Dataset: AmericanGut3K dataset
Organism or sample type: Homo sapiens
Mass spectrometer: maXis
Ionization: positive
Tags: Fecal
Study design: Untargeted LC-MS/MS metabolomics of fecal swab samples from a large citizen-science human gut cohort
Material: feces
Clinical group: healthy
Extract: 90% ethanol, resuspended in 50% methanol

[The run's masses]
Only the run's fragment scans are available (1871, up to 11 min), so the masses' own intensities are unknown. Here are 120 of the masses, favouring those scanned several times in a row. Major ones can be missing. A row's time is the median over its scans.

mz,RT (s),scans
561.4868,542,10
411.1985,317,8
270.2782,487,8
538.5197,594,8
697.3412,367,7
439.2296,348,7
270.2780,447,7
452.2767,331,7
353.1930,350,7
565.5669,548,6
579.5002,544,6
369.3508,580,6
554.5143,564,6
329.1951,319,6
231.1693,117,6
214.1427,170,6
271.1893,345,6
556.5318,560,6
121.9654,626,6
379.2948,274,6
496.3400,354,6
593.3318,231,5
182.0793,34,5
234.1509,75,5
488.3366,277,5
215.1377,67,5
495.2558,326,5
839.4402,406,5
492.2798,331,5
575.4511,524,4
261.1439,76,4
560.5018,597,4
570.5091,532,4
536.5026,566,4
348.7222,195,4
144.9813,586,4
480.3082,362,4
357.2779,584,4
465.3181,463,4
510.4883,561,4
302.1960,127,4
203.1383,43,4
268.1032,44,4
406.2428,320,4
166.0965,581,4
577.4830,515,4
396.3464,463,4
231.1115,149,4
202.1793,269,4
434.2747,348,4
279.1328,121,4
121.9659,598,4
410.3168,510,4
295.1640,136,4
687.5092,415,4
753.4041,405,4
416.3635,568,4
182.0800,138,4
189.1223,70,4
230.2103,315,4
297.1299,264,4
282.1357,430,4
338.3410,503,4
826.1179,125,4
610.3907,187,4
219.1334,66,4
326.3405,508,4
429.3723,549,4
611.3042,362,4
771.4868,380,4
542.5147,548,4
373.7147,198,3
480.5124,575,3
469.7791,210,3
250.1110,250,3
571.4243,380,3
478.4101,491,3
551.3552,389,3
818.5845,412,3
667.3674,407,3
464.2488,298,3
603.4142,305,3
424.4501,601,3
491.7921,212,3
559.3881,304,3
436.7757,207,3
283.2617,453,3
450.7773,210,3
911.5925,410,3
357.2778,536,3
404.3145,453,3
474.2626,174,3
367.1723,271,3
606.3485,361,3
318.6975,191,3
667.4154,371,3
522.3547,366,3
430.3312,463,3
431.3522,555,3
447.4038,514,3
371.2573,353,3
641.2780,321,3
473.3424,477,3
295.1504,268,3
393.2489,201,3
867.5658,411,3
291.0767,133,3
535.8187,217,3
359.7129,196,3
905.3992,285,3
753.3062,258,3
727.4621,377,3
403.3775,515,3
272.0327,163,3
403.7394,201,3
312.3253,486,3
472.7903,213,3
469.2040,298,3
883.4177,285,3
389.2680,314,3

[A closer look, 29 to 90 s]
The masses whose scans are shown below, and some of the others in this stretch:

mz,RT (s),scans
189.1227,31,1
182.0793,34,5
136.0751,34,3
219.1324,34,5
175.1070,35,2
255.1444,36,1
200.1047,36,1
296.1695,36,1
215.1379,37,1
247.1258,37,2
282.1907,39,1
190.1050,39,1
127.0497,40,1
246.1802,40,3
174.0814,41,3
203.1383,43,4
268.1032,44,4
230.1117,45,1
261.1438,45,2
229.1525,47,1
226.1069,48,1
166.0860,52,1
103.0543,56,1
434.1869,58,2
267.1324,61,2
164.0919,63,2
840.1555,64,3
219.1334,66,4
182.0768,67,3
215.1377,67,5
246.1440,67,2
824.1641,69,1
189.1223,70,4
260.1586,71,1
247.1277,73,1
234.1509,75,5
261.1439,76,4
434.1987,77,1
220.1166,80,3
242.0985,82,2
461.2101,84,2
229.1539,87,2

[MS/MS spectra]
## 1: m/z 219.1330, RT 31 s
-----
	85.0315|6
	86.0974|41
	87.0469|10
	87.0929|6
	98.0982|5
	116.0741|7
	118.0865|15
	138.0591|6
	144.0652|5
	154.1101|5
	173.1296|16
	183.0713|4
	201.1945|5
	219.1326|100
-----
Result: Peaks explained: 173.1296 C8H17N2O2+, 118.0865 C5H12NO2+, 87.0929 C4H11N2+, 86.0974 C5H12N+. C9H19N2O4+; most likely C9H18N2O4 as [M+H]+. No structure assigned. Confidence 0.87. Class: Carboxylic acids and derivatives.

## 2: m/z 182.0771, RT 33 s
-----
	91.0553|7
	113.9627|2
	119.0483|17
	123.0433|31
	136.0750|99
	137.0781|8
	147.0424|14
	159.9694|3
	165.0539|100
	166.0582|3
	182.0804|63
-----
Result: Ion formula probably C7H13NNaO3+. A better scan would help confirm this.

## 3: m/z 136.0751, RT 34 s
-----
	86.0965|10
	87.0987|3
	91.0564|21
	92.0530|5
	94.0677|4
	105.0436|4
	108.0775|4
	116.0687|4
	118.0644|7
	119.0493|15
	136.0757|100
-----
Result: The ion is C8H10NO+. A better scan would help confirm this.

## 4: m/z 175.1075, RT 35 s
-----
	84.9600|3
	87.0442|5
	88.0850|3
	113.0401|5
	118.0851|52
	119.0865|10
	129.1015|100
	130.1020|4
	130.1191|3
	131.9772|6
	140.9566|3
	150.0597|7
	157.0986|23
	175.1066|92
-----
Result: Peaks explained: 129.1015 C6H13N2O+, 118.0851 C5H12NO2+. Tentatively Gly-Val, CC(C)C(NC(=O)CN)C(=O)O or a related isomer (C7H14N2O3, [M+H]+). Confidence 0.59. Class: Carboxylic acids and derivatives.

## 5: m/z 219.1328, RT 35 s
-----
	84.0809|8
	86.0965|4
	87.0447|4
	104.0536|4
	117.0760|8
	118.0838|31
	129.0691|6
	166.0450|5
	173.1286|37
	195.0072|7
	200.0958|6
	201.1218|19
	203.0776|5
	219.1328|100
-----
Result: Fragment formulas: 201.1218 C9H17N2O3+, 173.1286 C8H17N2O2+, 87.0447 C4H7O2+, 84.0809 C5H10N+. C9H19N2O4+; most likely C9H18N2O4 as [M+H]+. No structure assigned.

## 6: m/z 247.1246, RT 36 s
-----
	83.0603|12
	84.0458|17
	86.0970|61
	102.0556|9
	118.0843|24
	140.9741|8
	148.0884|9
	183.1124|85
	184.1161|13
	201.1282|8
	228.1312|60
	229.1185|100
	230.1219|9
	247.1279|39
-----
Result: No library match. No confident formula. Small ions: 102.0556 C4H8NO2+, 86.0970 C5H12N+, 84.0458 C4H6NO+. Commonly read as 86.0970 (leucine or isoleucine immonium), 84.0458 (glutamate or glutamine fragment), though other structures fit.

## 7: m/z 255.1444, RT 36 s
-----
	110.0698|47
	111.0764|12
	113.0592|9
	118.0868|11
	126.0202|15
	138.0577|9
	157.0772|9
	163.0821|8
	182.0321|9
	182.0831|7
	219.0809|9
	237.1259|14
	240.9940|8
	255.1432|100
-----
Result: Assigned product ions: 163.0821 C4H11N4O3+, 157.0772 C10H9N2+, 118.0868 C5H12NO2+, 113.0592 C6H9O2+, 110.0698 C5H8N3+. Tentatively histidyl-dl-valine, CC(C)C(NC(=O)C(N)Cc1cnc[nH]1)C(=O)O or a related isomer (C11H18N4O3, [M+H]+).

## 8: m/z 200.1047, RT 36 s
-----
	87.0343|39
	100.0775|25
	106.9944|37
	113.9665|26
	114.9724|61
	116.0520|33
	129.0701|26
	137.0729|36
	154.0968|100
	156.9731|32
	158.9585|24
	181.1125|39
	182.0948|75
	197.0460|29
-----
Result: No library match. No confident formula. Losses from the precursor: H2O to 182.0948.

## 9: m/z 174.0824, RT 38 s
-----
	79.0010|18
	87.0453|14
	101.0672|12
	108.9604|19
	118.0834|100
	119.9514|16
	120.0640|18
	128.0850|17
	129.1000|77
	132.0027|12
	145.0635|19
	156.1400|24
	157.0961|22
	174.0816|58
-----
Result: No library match. No confident formula. Small ions: 120.0640 C4H10NO3+.

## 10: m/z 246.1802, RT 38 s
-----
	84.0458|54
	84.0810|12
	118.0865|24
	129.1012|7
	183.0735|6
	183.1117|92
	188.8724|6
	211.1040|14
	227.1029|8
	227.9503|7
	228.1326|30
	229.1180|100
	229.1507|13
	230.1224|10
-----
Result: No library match. No confident formula. Small ions: 118.0865 C5H12NO2+, 84.0810 C5H10N+, 84.0458 C4H6NO+. Commonly read as 84.0458 (glutamate or glutamine fragment), though other structures fit.

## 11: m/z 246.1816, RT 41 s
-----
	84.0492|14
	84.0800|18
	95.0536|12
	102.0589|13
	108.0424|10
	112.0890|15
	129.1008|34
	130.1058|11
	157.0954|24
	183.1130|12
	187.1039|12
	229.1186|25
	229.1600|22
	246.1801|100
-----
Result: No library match. No confident formula. Small ions: 84.0800 C5H10N+. Commonly read as 84.0800 (lysine or pipecolate immonium), though other structures fit.

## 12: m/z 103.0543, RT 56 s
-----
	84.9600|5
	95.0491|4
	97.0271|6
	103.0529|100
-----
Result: Ion formula probably C8H7+. A better scan would help confirm this.

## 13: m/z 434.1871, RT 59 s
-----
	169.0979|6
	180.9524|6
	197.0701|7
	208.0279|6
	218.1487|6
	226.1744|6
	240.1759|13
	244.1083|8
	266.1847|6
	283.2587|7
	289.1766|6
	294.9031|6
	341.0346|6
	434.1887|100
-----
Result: Ion formula probably C23H29N3NaO2S+. A better scan would help confirm this. Confidence 0.68.

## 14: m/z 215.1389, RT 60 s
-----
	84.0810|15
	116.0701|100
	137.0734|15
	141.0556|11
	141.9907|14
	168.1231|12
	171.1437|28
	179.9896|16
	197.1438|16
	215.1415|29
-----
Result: C10H19N2O3+; most likely C10H18N2O3 as [M+H]+. No structure assigned. Confidence 0.88. Class: Carboxylic acids and derivatives. A better scan would help confirm this.

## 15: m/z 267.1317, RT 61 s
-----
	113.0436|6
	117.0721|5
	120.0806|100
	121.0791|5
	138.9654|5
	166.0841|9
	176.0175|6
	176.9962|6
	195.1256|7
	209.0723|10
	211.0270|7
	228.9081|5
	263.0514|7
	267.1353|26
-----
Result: C13H19N2O4+; most likely C13H18N2O4 as [M+H]+. No structure assigned. Confidence 0.76. Class: Carboxylic acids and derivatives. A better scan would help confirm this.

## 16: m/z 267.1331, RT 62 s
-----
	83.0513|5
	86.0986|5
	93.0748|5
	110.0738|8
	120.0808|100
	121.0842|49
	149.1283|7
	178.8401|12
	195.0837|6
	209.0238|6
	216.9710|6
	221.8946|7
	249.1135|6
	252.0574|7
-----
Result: C13H19N2O4+; most likely C13H18N2O4 as [M+H]+. No structure assigned. Confidence 0.76. Class: Carboxylic acids and derivatives. A better scan would help confirm this.

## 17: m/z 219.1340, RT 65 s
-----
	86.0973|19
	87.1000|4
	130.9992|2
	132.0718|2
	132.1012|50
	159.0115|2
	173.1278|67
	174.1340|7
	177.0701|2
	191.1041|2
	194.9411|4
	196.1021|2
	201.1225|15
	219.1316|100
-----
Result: Peaks explained: 201.1225 C9H17N2O3+, 173.1278 C8H17N2O2+, 132.1012 C6H14NO2+, 86.0973 C5H12N+. Tentatively Serylleucine, CC(C)CC(NC(=O)C(N)CO)C(=O)O or a related isomer (C9H18N2O4, [M+H]+). Confidence 0.69. Class: Carboxylic acids and derivatives.

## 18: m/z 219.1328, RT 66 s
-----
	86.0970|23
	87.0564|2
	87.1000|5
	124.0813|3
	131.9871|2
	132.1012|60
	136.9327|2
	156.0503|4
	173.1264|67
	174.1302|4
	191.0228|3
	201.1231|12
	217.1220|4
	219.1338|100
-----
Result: Peaks explained: 173.1264 C8H17N2O2+, 132.1012 C6H14NO2+. Tentatively Serylleucine, CC(C)CC(NC(=O)C(N)CO)C(=O)O or a related isomer (C9H18N2O4, [M+H]+). Confidence 0.69. Class: Carboxylic acids and derivatives.

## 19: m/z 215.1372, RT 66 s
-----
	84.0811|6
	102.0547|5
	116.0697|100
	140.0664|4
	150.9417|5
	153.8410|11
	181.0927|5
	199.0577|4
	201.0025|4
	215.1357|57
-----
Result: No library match. No confident formula. Small ions: 116.0697 C5H10NO2+, 102.0547 C4H8NO2+, 84.0811 C5H10N+.

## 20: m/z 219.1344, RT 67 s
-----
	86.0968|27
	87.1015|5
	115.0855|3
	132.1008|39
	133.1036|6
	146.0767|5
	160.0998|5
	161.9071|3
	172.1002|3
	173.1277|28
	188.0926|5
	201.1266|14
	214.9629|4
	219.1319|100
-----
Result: C9H19N2O4+; most likely C9H18N2O4 as [M+H]+. No structure assigned. Confidence 0.92. Class: Carboxylic acids and derivatives. A better scan would help confirm this.
Possible structures for C9H18N2O4 [M+H]+ (probability):
31% Serylleucine, CC(C)CC(NC(=O)C(N)CO)C(=O)O
8% Ser-Ile, CCC(C)C(NC(=O)C(N)CO)C(=O)O
61% other

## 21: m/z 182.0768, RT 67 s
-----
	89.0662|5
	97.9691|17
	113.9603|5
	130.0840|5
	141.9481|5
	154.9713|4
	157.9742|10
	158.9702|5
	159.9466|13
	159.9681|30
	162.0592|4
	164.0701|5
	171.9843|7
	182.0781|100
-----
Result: Reads as inorganic or metal-containing ion. A better scan would help confirm this. Confidence 0.78.

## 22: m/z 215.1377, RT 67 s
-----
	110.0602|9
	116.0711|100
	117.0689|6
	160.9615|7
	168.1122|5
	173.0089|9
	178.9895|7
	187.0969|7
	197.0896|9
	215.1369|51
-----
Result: C10H19N2O3+; most likely C10H18N2O3 as [M+H]+. No structure assigned. Confidence 0.88. Class: Carboxylic acids and derivatives. A better scan would help confirm this.

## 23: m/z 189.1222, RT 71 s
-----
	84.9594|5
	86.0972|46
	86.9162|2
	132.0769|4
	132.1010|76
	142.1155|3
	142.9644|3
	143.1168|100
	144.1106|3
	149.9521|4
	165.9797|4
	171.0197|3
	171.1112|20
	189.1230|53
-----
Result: Fragments: 171.1112 C8H15N2O2+, 143.1168 C7H15N2O+, 132.1010 C6H14NO2+, 86.0972 C5H12N+. C8H17N2O3+; most likely C8H16N2O3 as [M+H]+. No structure assigned. Confidence 0.88. Class: Carboxylic acids and derivatives.
Possible structures for C8H16N2O3 [M+H]+ (probability):
14% Gly-Ile, CCC(C)C(NC(=O)CN)C(=O)O
7% Gly-Leu, CC(C)CC(NC(=O)CN)C(=O)O
79% other

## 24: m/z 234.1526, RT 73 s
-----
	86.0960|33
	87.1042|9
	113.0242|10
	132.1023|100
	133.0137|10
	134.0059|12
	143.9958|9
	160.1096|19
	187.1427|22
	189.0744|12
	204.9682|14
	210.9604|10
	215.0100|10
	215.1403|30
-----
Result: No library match. No confident formula. Small ions: 86.0960 C5H12N+. Commonly read as 86.0960 (leucine or isoleucine immonium), though other structures fit.

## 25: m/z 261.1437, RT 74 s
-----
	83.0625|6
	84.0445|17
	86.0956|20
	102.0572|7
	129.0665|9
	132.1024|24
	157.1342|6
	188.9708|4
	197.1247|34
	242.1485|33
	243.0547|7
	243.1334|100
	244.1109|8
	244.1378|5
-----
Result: Tentatively gamma-Glutamylleucine, CC(C)CC(NC(=O)CCC(N)C(=O)O)C(=O)O or a related isomer (C11H20N2O5, [M+H]+). Confidence 0.50. Class: Carboxylic acids and derivatives. A better scan would help confirm this.

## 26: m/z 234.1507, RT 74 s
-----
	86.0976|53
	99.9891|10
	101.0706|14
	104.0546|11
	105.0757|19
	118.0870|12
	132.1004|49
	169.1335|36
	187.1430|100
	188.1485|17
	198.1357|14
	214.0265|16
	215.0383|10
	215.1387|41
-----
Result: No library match. No confident formula. Small ions: 118.0870 C5H12NO2+, 86.0976 C5H12N+. Commonly read as 86.0976 (leucine or isoleucine immonium), though other structures fit.

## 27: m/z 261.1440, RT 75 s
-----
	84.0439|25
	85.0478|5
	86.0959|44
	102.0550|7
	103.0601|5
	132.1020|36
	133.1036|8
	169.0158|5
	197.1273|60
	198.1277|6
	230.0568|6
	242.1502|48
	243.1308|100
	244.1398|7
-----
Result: Fragments: 243.1308 C11H19N2O4+, 197.1273 C10H17N2O2+. Tentatively gamma-Glutamylleucine, CC(C)CC(NC(=O)CCC(N)C(=O)O)C(=O)O or a related isomer (C11H20N2O5, [M+H]+). Confidence 0.59. Class: Carboxylic acids and derivatives.

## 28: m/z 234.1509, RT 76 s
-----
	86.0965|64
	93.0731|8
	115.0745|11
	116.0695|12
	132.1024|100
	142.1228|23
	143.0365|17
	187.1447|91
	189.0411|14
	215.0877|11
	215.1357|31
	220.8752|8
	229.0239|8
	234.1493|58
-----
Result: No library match. No confident formula. Small ions: 116.0695 C5H10NO2+, 86.0965 C5H12N+. Commonly read as 86.0965 (leucine or isoleucine immonium), though other structures fit.

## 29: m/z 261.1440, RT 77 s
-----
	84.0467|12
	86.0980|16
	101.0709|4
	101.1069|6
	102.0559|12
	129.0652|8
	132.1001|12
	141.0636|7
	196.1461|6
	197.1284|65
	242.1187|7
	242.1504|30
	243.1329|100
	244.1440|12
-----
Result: Fragments: 243.1329 C11H19N2O4+, 197.1284 C10H17N2O2+. C11H21N2O5+; most likely C11H20N2O5 as [M+H]+. No structure assigned. Confidence 0.95. Class: Carboxylic acids and derivatives.
Possible structures for C11H20N2O5 [M+H]+ (probability):
17% Glu-Leu, CC(C)CC(NC(=O)C(N)CCC(=O)O)C(=O)O
14% glutamylisoleucine, CCC(C)C(NC(=O)C(N)CCC(=O)O)C(=O)O
5% gamma-Glutamylleucine, CC(C)CC(NC(=O)CCC(N)C(=O)O)C(=O)O
64% other

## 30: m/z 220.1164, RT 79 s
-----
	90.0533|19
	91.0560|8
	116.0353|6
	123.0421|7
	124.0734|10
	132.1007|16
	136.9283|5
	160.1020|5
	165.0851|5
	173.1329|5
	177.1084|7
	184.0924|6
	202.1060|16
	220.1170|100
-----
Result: Assigned product ions: 132.1007 C6H14NO2+, 90.0533 C3H8NO2+. C9H18NO5+; most likely C9H17NO5 as [M+H]+. No structure assigned.

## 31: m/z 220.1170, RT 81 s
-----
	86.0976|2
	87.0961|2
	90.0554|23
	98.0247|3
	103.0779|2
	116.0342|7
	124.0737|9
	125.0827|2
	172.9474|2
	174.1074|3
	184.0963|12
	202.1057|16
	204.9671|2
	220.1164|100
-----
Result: Neutral losses: H2O (water) to 202.1057, H4O2 (two waters) to 184.0963. [M+H]+ of C9H17NO5. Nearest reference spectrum pantothenic acid, CC(C)(CO)C(O)C(=O)NCCC(=O)O; the fit is partial, so an isomer is as likely. Compound class: Organooxygen compounds.

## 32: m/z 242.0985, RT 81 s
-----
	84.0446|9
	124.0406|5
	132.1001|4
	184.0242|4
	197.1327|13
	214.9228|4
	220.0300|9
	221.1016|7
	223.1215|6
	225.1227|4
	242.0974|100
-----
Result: Appears at about the same time as scan 31, and the two masses fit one molecule, C9H17NO5, as [M+H]+ there and [M+Na]+ here. The ion is then C9H17NNaO5+.

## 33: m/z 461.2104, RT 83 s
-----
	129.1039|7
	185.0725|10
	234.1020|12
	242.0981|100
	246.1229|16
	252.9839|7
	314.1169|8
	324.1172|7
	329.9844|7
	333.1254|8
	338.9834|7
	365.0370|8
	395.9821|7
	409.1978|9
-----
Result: Appears at about the same time as scan 31, and the two masses fit one molecule, C9H17NO5, as [M+H]+ there and [2M+Na]+ here. So this ion is probably C18H34N2NaO10+.

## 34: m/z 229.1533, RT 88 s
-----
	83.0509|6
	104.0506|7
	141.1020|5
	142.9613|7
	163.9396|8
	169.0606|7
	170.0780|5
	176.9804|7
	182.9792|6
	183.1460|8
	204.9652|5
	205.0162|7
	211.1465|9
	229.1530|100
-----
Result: Ion formula probably C11H21N2O3+. A better scan would help confirm this.

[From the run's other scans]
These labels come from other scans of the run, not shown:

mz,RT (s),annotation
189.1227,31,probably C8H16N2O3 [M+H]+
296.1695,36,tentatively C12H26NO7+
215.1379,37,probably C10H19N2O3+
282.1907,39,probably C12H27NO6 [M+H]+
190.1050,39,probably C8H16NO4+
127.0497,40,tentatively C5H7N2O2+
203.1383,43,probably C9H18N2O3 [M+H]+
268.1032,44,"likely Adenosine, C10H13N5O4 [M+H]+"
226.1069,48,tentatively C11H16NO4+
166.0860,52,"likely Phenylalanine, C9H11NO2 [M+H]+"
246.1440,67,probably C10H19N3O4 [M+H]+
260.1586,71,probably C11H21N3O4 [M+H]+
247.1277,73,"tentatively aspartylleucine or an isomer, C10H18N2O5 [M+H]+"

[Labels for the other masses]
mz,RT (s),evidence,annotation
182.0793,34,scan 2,tentatively C7H13NNaO3+
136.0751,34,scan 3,probably C8H10NO+
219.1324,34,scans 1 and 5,probably C9H18N2O4 [M+H]+
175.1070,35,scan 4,"tentatively Gly-Val or an isomer, C7H14N2O3 [M+H]+"
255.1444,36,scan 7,"tentatively histidyl-dl-valine or an isomer, C11H18N4O3 [M+H]+"
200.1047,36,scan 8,not assigned
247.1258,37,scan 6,not assigned
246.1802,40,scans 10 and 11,not assigned
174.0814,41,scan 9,not assigned
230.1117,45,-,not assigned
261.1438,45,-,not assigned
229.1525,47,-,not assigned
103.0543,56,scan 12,tentatively C8H7+
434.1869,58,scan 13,tentatively C23H29N3NaO2S+
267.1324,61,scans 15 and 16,probably C13H18N2O4 [M+H]+
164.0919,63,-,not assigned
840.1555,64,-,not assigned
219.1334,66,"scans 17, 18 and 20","tentatively Serylleucine or an isomer, C9H18N2O4 [M+H]+"
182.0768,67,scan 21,probably an inorganic or metal-containing ion
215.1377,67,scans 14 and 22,probably C10H18N2O3 [M+H]+
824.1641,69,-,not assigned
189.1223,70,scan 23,probably C8H16N2O3 [M+H]+
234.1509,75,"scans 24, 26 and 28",not assigned
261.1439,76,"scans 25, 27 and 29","tentatively gamma-Glutamylleucine or an isomer, C11H20N2O5 [M+H]+"
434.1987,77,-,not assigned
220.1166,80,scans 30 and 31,"tentatively pantothenic acid or an isomer, C9H17NO5 [M+H]+"
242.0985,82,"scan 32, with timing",probably [M+Na]+ of the molecule that gives 220.1166 (tentatively pantothenic acid or an isomer)
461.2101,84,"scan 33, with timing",probably [2M+Na]+ of the molecule that gives 220.1166 (tentatively pantothenic acid or an isomer)
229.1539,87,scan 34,tentatively C11H21N2O3+

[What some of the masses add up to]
- At 80 s, 3 masses probably come from one molecule, tentatively pantothenic acid or an isomer (C9H17NO5): 220.1166 [M+H]+, 242.0985 [M+Na]+ and 461.2101 [2M+Na]+.